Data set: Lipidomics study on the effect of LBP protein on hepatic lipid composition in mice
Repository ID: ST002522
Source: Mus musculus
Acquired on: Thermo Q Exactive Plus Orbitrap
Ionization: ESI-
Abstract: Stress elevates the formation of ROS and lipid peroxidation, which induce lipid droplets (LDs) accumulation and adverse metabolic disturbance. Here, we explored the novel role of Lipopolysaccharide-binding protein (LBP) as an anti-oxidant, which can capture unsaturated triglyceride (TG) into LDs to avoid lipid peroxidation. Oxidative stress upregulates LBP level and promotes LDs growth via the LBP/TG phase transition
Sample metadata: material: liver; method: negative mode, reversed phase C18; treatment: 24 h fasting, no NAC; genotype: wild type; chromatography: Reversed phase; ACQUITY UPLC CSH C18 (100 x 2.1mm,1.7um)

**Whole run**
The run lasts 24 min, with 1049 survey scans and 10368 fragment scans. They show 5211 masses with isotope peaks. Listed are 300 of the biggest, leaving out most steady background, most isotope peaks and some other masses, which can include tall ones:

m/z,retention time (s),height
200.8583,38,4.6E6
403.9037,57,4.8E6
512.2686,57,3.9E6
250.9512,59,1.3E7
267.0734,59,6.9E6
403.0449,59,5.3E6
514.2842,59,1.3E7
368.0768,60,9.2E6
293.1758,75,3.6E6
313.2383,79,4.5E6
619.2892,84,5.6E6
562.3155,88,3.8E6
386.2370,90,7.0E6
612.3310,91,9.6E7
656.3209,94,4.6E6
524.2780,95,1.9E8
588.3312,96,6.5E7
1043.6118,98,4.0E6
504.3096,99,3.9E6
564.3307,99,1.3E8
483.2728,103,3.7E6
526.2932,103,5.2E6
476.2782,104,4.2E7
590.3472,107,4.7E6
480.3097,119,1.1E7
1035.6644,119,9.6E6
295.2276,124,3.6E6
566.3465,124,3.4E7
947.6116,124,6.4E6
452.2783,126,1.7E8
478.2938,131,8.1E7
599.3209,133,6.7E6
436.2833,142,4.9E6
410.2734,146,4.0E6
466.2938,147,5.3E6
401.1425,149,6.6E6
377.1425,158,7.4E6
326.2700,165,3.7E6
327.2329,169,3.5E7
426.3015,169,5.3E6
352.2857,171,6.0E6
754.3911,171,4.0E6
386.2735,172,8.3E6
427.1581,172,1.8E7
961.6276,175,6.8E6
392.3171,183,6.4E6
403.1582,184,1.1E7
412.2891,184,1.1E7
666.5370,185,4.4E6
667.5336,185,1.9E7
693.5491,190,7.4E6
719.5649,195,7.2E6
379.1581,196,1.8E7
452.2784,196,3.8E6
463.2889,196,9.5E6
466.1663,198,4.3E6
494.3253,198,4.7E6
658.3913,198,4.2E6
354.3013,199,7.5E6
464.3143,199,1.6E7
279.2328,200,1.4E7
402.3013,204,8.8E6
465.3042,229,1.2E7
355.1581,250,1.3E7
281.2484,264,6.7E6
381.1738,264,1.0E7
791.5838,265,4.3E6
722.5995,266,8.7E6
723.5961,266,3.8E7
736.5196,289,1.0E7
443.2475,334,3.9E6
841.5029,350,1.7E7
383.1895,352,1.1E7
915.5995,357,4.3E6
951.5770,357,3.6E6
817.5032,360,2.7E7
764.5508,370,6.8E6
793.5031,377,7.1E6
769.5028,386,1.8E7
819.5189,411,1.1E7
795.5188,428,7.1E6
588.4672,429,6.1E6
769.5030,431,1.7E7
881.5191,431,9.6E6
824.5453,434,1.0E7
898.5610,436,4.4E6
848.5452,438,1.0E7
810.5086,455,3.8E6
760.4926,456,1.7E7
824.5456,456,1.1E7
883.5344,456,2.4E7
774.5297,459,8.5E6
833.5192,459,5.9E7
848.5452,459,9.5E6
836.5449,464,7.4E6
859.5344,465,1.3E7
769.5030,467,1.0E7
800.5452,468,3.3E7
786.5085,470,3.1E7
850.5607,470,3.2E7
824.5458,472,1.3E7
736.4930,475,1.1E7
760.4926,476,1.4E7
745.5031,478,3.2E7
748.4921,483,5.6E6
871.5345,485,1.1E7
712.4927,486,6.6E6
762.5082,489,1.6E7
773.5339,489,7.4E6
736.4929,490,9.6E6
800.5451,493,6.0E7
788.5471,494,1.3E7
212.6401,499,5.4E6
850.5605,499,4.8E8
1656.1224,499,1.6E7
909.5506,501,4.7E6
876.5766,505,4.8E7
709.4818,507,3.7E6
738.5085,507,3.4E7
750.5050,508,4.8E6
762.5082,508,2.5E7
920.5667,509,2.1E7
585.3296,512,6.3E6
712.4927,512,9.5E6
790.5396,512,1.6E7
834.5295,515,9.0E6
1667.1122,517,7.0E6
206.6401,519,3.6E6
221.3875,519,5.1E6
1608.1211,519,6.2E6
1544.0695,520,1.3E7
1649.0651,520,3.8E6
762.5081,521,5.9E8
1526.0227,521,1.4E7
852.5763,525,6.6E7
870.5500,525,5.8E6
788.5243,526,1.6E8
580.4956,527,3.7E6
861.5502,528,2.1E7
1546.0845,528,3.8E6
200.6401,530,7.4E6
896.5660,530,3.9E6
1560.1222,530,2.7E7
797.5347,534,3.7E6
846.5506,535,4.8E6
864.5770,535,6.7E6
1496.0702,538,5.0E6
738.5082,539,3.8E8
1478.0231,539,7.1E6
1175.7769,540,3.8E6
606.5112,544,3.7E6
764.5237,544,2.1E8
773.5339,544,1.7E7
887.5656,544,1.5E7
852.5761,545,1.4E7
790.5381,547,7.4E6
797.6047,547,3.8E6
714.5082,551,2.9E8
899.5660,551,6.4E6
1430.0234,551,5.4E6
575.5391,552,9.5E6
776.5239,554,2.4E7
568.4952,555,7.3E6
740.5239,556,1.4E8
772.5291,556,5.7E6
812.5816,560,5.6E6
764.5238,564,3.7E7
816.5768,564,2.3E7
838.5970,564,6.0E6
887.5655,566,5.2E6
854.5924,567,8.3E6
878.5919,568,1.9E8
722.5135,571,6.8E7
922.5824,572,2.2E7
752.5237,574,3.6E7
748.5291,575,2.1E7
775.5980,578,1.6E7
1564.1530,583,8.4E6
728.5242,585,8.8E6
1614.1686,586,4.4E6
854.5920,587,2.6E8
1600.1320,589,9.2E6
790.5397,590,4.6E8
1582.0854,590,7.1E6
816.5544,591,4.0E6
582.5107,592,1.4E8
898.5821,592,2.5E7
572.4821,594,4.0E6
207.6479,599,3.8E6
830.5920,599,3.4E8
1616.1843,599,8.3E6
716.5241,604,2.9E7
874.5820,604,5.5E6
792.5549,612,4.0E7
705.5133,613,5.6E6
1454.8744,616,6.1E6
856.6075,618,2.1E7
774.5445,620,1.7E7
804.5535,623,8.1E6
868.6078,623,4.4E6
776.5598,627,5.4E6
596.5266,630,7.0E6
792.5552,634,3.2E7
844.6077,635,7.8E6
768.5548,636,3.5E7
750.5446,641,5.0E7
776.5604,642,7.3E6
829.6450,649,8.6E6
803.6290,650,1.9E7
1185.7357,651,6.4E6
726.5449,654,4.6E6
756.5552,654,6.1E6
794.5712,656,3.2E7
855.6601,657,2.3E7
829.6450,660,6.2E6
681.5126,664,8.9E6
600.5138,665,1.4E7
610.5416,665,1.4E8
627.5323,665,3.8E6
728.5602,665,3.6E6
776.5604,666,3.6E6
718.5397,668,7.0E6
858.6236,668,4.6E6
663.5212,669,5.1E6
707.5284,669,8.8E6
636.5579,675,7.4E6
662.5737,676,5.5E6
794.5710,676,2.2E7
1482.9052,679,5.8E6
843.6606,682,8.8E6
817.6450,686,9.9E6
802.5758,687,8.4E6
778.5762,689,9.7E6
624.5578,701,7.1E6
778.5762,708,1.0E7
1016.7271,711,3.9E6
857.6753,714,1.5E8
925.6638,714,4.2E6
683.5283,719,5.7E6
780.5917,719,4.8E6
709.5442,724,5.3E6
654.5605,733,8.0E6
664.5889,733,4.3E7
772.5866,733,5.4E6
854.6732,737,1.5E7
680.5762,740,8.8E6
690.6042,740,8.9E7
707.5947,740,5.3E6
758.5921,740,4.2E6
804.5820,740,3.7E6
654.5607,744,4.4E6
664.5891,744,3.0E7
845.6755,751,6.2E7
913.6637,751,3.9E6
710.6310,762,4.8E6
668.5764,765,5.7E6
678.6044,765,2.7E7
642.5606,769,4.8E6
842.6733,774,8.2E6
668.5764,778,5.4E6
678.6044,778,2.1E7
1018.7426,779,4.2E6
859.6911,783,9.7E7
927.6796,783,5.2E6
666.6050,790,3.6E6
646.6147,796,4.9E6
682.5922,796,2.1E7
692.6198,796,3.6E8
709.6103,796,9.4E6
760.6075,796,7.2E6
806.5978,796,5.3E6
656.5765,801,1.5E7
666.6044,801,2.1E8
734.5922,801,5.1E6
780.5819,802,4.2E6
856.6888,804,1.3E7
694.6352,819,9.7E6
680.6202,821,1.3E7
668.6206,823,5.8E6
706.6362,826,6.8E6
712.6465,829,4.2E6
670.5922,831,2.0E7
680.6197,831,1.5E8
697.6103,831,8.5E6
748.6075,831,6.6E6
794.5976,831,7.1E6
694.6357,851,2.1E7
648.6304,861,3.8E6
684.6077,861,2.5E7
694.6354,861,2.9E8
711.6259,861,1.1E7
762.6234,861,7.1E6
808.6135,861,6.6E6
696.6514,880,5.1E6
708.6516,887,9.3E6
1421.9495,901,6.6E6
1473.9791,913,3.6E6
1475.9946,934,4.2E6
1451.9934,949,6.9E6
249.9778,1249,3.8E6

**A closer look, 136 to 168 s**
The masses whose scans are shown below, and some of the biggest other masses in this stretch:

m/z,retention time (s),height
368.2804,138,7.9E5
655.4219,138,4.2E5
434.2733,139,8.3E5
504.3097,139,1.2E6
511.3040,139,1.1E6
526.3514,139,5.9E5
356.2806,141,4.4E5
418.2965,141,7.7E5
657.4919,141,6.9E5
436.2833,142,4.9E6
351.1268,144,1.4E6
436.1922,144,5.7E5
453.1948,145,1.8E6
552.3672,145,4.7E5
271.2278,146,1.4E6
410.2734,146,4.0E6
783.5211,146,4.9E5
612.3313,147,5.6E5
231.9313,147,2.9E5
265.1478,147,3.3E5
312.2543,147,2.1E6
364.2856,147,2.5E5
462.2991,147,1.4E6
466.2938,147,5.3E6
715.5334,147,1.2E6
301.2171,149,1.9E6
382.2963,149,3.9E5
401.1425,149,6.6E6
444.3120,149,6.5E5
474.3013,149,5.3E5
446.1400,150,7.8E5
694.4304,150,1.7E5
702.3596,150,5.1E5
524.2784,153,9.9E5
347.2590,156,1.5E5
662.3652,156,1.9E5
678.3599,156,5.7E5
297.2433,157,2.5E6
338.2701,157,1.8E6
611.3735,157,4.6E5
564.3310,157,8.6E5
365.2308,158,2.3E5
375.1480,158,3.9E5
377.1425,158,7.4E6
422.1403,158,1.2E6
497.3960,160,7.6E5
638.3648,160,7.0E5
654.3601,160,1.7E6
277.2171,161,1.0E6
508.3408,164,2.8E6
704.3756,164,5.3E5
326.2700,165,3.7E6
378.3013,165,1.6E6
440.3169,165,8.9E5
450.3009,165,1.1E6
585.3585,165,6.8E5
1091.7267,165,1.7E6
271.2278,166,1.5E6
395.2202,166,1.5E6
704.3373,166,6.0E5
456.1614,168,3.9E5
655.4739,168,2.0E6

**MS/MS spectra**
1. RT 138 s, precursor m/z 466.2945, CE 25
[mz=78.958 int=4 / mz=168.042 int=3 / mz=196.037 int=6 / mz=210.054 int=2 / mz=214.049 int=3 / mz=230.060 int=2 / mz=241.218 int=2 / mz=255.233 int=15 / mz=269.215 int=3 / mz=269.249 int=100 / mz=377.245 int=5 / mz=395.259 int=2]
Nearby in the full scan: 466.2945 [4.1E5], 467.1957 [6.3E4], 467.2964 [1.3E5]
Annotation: [M-H]- of LPE 17:0, C22H46NO7P (rule-based lipid annotation).
Peaks: 377.245: C19H38O5P- loss of C3H7NO2 | 269.249: C17H33O2- | 255.233: C16H31O2- | 196.037: C5H11NO5P-

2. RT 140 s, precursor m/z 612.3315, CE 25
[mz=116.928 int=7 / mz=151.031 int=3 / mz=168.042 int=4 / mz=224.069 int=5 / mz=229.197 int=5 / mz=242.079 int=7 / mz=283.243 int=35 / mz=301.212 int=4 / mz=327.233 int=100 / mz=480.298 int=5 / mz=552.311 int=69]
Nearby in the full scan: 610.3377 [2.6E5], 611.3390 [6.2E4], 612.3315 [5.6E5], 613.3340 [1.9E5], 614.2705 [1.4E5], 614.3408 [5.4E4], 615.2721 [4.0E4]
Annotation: LPC 22:6, C30H50NO7P, [M+HCOO]-; lysophosphatidylcholine by its class-specific fragments.
Peaks: 552.311: C29H47NO7P- loss of C2H4O2 | 327.233: C22H31O2- | 283.243: C21H31- | 242.079: C7H17NO6P- | 229.197: C17H25- | 224.069: C7H15NO5P-

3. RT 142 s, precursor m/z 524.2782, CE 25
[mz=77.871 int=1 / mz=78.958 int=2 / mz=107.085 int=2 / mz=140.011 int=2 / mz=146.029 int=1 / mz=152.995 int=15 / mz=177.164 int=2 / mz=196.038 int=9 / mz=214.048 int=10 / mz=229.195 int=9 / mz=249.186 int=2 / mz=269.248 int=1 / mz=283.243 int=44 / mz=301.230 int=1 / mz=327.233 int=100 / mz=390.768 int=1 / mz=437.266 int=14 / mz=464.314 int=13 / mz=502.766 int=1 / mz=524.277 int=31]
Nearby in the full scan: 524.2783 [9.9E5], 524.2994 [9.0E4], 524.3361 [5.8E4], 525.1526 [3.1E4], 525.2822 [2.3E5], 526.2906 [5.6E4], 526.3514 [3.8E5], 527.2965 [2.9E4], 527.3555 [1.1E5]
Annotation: Level 3: LPE 22:6 | C27H44NO7P | [M-H]-. The chain is known only by its carbons and double bonds.
Peaks: 524.277: C27H43NO7P- (precursor) | 327.233: C22H31O2- | 283.243: C21H31- | 229.195: C17H25- | 214.048: C5H13NO6P- | 196.038: C5H11NO5P- | 152.995: C3H6O5P-

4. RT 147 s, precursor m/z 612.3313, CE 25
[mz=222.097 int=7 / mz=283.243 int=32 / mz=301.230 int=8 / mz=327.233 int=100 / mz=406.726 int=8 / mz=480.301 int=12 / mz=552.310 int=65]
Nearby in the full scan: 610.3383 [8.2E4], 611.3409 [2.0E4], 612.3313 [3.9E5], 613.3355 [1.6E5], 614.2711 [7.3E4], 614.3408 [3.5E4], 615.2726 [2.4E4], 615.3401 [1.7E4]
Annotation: lysophosphatidylcholine; LPC 22:6; C30H50NO7P; [M+HCOO]-. Double-bond position and branching are not determined.
Peaks: 552.310: C29H47NO7P- loss of C2H4O2 | 480.301: C27H45O5P-• | 327.233: C22H31O2- | 283.243: C21H31-

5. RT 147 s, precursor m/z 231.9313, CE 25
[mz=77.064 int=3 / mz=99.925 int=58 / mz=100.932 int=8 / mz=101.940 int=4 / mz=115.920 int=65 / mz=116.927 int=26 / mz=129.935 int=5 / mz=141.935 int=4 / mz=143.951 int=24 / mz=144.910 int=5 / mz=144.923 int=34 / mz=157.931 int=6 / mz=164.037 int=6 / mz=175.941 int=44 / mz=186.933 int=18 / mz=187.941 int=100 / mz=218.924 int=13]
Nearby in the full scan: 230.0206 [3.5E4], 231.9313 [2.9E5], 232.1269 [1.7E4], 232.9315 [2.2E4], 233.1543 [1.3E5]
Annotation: Reads as inorganic or metal-containing ion. Estimated probability 0.80.

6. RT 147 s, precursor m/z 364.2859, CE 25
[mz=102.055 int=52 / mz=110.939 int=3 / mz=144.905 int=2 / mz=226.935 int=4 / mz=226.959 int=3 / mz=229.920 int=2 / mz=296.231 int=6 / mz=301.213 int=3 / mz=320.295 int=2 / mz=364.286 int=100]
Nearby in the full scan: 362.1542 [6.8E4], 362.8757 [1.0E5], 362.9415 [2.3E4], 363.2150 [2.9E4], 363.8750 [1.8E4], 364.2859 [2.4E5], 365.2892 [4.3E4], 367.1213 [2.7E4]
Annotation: Composition C22H38NO3-; not identified further. This ion alone may not settle the call. Estimated probability 0.97.
Peaks: 364.286: C22H38NO3- (precursor) | 102.055: C4H8NO2-

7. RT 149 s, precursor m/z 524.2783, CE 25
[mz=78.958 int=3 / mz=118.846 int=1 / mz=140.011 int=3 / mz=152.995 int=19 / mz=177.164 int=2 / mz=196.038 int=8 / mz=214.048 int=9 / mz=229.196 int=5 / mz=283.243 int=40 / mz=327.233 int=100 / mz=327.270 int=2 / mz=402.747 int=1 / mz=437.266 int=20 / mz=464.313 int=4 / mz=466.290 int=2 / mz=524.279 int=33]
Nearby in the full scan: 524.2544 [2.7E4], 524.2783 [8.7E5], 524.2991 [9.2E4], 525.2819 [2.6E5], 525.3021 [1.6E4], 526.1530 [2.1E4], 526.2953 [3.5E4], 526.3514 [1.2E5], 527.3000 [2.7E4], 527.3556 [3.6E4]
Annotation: Level 3: LPE 22:6 | C27H44NO7P | [M-H]-. The chain is known only by its carbons and double bonds.
Peaks: 524.279: C27H43NO7P- (precursor) | 327.233: C22H31O2- | 283.243: C21H31- | 229.196: C17H25- | 214.048: C5H13NO6P- | 196.038: C5H11NO5P- | 152.995: C3H6O5P-

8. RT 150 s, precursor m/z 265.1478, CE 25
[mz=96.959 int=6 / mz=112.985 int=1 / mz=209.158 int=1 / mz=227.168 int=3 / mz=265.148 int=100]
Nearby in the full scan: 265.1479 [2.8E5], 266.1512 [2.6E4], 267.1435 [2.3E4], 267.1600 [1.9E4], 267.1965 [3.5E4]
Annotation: Tentative composition C12H25O4S-.

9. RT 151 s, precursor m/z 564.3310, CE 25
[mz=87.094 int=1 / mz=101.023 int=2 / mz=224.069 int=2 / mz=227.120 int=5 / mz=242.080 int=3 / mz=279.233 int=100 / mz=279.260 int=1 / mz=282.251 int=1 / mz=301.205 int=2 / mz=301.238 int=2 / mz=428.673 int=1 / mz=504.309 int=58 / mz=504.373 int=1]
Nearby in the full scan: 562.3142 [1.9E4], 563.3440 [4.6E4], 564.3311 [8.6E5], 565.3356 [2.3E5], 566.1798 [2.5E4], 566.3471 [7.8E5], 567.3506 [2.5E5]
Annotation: Lipid: LPC 18:2 (C26H50NO7P, [M+HCOO]-).
Peaks: 504.309: C25H47NO7P- loss of C2H4O2 | 279.233: C18H31O2-

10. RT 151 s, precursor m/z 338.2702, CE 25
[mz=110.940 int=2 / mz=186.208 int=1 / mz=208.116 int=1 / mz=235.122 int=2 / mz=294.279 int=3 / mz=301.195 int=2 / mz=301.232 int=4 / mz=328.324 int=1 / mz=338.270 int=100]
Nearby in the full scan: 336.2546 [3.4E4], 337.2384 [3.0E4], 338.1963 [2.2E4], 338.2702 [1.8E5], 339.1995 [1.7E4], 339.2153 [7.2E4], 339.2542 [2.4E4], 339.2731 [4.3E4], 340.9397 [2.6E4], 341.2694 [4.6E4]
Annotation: Tentative composition C20H36NO3-.

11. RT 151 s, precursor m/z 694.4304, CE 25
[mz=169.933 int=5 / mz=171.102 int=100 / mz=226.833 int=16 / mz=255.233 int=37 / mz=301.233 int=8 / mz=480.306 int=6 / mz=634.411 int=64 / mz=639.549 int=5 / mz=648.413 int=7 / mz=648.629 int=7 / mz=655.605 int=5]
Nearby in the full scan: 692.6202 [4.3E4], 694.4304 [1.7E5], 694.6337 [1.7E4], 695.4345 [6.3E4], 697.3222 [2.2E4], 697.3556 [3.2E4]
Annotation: Lipid PC 25:1;O (C33H64NO9P, [M+HCOO]-); chains and positions are not fixed. Estimated probability 0.97.
Peaks: 255.233: C16H31O2- | 171.102: C9H15O3-

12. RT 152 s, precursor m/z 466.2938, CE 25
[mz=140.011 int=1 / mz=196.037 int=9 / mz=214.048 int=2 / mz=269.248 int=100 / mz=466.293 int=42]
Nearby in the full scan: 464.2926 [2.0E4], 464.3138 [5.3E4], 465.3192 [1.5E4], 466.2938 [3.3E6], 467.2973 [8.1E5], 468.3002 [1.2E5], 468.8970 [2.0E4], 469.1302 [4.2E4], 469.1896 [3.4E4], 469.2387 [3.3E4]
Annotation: A weak lead: LPE 17:0, C22H46NO7P, [M-H]-. Estimated probability 0.63.
Peaks: 466.293: C22H45NO7P- (precursor) | 269.248: C17H33O2- | 196.037: C5H11NO5P-

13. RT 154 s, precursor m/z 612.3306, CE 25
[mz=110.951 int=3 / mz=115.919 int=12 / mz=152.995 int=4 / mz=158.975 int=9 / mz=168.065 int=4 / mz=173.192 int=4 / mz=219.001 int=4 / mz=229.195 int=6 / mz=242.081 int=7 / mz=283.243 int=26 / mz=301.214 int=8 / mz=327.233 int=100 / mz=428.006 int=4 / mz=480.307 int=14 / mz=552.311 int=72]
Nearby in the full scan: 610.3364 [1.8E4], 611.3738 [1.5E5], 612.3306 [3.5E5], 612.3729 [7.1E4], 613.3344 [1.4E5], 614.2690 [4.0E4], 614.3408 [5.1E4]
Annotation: LPC 22:6, C30H50NO7P, [M+HCOO]-; lysophosphatidylcholine by its class-specific fragments. The chain is known only by its carbons and double bonds.
Peaks: 552.311: C29H47NO7P- loss of C2H4O2 | 327.233: C22H31O2- | 283.243: C21H31- | 229.195: C17H25-

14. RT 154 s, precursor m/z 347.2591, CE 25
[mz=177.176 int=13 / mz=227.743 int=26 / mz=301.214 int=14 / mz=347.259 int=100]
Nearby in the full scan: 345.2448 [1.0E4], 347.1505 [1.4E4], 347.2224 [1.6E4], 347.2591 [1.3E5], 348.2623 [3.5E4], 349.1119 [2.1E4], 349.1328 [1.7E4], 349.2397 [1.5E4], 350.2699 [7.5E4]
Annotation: Tentative composition C22H35O3-.

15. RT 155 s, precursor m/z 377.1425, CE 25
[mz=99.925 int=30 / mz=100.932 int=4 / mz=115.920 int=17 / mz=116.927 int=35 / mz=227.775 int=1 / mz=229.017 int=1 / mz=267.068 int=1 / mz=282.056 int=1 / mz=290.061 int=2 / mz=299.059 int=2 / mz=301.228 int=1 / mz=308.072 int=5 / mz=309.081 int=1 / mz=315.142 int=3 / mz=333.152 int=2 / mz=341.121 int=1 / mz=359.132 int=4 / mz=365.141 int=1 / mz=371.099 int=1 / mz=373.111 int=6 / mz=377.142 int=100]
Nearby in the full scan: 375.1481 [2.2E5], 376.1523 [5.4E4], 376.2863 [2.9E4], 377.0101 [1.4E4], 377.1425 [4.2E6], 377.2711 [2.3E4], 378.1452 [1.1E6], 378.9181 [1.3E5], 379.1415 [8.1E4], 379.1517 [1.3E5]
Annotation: Probably not a sample metabolite as such: iron adduct ion, FeC16H32NO3Cl-. Estimated probability 0.59.

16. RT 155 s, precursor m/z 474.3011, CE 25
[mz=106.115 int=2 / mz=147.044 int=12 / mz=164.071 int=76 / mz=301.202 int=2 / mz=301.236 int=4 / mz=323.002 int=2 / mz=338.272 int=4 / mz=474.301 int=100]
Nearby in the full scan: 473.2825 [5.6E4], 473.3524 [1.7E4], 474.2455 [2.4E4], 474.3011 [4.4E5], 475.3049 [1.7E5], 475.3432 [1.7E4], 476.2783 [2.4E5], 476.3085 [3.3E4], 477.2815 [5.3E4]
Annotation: Likely the lipid FA 22:6 amide of phenylalanine (C31H41NO3, [M-H]-). This scan alone may not settle the call. Estimated probability 0.75.
Peaks: 474.301: C31H40NO3- (precursor) | 164.071: C9H10NO2- | 147.044: C9H7O2-

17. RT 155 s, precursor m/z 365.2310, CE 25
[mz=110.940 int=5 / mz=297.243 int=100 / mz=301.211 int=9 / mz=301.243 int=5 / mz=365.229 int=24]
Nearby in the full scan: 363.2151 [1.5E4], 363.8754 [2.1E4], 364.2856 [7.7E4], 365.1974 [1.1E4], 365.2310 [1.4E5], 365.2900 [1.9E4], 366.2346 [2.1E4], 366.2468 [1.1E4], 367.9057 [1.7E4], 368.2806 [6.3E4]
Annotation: Tentative composition C19H34NaO5-. This ion alone may not settle the call. Estimated probability 0.84.
Peaks: 365.229: C19H34NaO5- (precursor) | 297.243: C18H33O3- loss of CHNaO2

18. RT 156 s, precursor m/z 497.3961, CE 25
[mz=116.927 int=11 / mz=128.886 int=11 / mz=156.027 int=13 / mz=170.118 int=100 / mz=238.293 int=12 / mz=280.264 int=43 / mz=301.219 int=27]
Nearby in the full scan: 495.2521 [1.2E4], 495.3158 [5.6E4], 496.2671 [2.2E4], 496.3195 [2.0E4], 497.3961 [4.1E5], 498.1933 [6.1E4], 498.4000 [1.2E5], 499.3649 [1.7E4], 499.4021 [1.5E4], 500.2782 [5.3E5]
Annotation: Formula candidates: C28H53N2O5-, score 0.66. Assuming C28H53N2O5-: assigned ions: 280.264 C18H34NO-, 170.118 C9H16NO2-. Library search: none.

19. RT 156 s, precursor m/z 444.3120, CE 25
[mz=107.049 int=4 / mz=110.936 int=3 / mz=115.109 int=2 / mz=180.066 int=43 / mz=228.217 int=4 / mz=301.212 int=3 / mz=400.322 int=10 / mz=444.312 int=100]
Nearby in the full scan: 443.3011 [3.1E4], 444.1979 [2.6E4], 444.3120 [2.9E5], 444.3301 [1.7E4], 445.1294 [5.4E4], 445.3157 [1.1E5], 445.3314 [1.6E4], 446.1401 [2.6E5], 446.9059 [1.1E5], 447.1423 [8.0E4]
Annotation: A weak lead: FA 18:1 amide of tyrosine, C27H43NO4, [M-H]-. Estimated probability 0.62.
Peaks: 444.312: C27H42NO4- (precursor) | 400.322: C26H42NO2- loss of CO2 | 180.066: C9H10NO3-

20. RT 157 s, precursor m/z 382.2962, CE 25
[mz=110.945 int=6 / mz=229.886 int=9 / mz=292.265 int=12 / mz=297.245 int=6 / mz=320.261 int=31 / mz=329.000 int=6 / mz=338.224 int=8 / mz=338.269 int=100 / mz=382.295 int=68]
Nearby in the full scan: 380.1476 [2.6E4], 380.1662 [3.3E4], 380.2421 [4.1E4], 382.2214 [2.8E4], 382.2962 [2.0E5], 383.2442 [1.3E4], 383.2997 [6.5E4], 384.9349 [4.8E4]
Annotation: A weak lead: FA 18:1 amide of threonine, C22H41NO4, [M-H]-. Estimated probability 0.68.
Peaks: 382.295: C22H40NO4- (precursor) | 338.269: C20H36NO3- loss of C2H4O | 292.265: C19H34NO- loss of C3H6O3

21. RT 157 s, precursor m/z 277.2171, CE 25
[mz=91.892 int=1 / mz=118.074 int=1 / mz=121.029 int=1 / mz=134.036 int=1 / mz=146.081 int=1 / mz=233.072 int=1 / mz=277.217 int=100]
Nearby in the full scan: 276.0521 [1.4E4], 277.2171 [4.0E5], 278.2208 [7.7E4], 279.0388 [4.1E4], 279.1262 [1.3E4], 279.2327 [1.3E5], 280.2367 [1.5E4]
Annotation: Tentative composition C18H29O2-. This scan alone may not settle the call.

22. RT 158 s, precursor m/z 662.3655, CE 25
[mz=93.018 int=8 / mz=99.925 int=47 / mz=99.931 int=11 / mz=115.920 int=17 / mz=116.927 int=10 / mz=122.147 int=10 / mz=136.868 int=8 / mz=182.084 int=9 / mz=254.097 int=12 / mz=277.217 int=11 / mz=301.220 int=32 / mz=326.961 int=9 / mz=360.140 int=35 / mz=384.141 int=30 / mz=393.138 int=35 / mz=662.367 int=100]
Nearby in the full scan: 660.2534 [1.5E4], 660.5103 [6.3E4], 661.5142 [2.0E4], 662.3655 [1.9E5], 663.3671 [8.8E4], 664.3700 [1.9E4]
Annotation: Composition C30H58NNaO11P-; not identified further. This ion alone may not settle the call.

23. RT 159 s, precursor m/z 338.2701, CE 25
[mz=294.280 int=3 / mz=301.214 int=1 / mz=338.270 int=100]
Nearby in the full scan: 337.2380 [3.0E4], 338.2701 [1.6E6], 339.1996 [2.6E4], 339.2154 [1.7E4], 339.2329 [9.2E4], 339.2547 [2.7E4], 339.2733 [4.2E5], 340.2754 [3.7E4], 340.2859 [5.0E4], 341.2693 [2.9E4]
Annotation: Likely formula C20H37NO3 ([M-H]-, ion C20H36NO3-). Estimated probability 0.85.
Peaks: 338.270: C20H36NO3- (precursor) | 294.280: C19H36NO- loss of CO2

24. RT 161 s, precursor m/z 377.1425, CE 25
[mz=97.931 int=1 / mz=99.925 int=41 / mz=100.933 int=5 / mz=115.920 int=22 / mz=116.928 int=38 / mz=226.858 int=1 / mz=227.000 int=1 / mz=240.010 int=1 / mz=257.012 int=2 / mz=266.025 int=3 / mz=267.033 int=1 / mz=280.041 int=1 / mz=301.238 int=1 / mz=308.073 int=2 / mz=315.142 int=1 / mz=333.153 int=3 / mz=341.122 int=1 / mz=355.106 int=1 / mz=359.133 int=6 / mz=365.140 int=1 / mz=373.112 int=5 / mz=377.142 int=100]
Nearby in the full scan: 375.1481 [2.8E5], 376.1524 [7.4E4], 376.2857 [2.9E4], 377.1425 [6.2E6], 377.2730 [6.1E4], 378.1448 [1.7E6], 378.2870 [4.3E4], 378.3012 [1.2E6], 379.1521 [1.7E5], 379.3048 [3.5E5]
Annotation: Probably not a sample metabolite as such: iron adduct ion, FeC16H32NO3Cl-. Estimated probability 0.59.

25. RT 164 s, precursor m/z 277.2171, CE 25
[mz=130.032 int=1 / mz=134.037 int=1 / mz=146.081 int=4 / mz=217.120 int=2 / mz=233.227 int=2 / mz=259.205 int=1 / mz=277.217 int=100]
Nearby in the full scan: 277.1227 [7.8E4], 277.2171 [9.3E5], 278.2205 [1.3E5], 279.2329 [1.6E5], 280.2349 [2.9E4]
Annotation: Tentative composition C18H29O2-. This scan alone may not settle the call.

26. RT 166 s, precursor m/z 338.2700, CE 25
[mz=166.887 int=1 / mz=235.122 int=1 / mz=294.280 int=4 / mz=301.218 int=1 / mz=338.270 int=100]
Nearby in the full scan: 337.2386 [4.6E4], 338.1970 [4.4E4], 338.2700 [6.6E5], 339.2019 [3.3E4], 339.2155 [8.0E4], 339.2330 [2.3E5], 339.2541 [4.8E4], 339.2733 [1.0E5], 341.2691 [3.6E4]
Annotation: Composition C20H36NO3-; not identified further. Estimated probability 0.95.
Peaks: 338.270: C20H36NO3- (precursor) | 294.280: C19H36NO- loss of CO2

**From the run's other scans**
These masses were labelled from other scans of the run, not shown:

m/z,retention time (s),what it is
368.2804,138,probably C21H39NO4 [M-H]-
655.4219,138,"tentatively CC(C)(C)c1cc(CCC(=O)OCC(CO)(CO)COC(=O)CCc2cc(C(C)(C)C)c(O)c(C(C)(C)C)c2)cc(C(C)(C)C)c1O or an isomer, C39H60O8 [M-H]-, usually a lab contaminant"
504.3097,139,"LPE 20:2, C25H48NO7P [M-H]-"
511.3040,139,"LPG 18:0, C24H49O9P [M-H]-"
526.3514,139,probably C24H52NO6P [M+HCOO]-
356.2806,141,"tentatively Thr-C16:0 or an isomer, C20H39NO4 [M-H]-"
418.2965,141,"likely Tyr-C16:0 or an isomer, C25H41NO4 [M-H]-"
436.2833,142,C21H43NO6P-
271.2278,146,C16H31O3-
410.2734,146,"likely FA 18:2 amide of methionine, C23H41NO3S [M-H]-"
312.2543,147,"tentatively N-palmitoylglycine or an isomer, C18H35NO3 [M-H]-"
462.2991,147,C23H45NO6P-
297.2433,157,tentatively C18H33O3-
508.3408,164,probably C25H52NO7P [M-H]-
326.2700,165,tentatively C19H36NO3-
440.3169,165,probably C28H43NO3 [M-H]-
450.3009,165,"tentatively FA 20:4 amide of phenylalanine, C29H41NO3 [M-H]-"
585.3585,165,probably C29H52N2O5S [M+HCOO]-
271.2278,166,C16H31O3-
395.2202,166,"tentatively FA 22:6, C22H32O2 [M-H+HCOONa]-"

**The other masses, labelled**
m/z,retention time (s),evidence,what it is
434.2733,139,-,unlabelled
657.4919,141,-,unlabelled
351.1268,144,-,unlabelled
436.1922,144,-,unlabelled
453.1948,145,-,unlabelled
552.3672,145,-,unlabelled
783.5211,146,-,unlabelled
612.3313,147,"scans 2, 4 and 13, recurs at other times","LPC 22:6, C30H50NO7P [M+HCOO]- (perhaps background, or a peak's tail)"
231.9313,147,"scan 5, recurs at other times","probably an inorganic or metal-containing ion (perhaps background, or a peak's tail)"
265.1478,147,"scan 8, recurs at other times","tentatively C12H25O4S- (perhaps background, or a peak's tail)"
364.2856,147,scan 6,probably C22H38NO3-
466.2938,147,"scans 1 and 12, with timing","LPE 17:0, C22H46NO7P [M-H]-, though it may just be [M+Na-2H]- of the molecule that gives 444.3120 (tentatively FA 18:1 amide of tyrosine)"
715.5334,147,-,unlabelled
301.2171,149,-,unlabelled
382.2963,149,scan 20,"tentatively FA 18:1 amide of threonine, C22H41NO4 [M-H]-"
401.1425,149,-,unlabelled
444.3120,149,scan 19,"tentatively FA 18:1 amide of tyrosine, C27H43NO4 [M-H]-"
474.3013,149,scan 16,"likely FA 22:6 amide of phenylalanine, C31H41NO3 [M-H]-"
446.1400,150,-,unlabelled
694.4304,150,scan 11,"PC 25:1;O, C33H64NO9P [M+HCOO]-"
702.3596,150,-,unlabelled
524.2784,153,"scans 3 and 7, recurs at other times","LPE 22:6, C27H44NO7P [M-H]- (perhaps background, or a peak's tail)"
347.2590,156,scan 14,tentatively C22H35O3-
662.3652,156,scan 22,probably C30H58NNaO11P-
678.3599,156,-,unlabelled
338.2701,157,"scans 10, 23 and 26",probably C20H37NO3 [M-H]-
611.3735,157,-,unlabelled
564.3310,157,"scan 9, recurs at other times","LPC 18:2, C26H50NO7P [M+HCOO]- (perhaps background, or a peak's tail)"
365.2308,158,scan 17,tentatively C19H34NaO5-
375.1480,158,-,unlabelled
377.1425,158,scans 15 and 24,probably an iron adduct ion
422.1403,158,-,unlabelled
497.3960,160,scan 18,unlabelled
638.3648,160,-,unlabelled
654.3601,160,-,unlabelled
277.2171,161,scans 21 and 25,tentatively C18H29O2-
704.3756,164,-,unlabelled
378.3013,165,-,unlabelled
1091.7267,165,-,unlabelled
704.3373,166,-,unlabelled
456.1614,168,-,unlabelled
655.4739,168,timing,probably [2M-H]- of the molecule that gives 395.2202 (tentatively FA 22:6)

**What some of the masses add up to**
- At 166 s, 2 masses probably come from one molecule, tentatively FA 22:6 (C22H32O2): 395.2202 [M-H+HCOONa]- and 655.4739 [2M-H]-.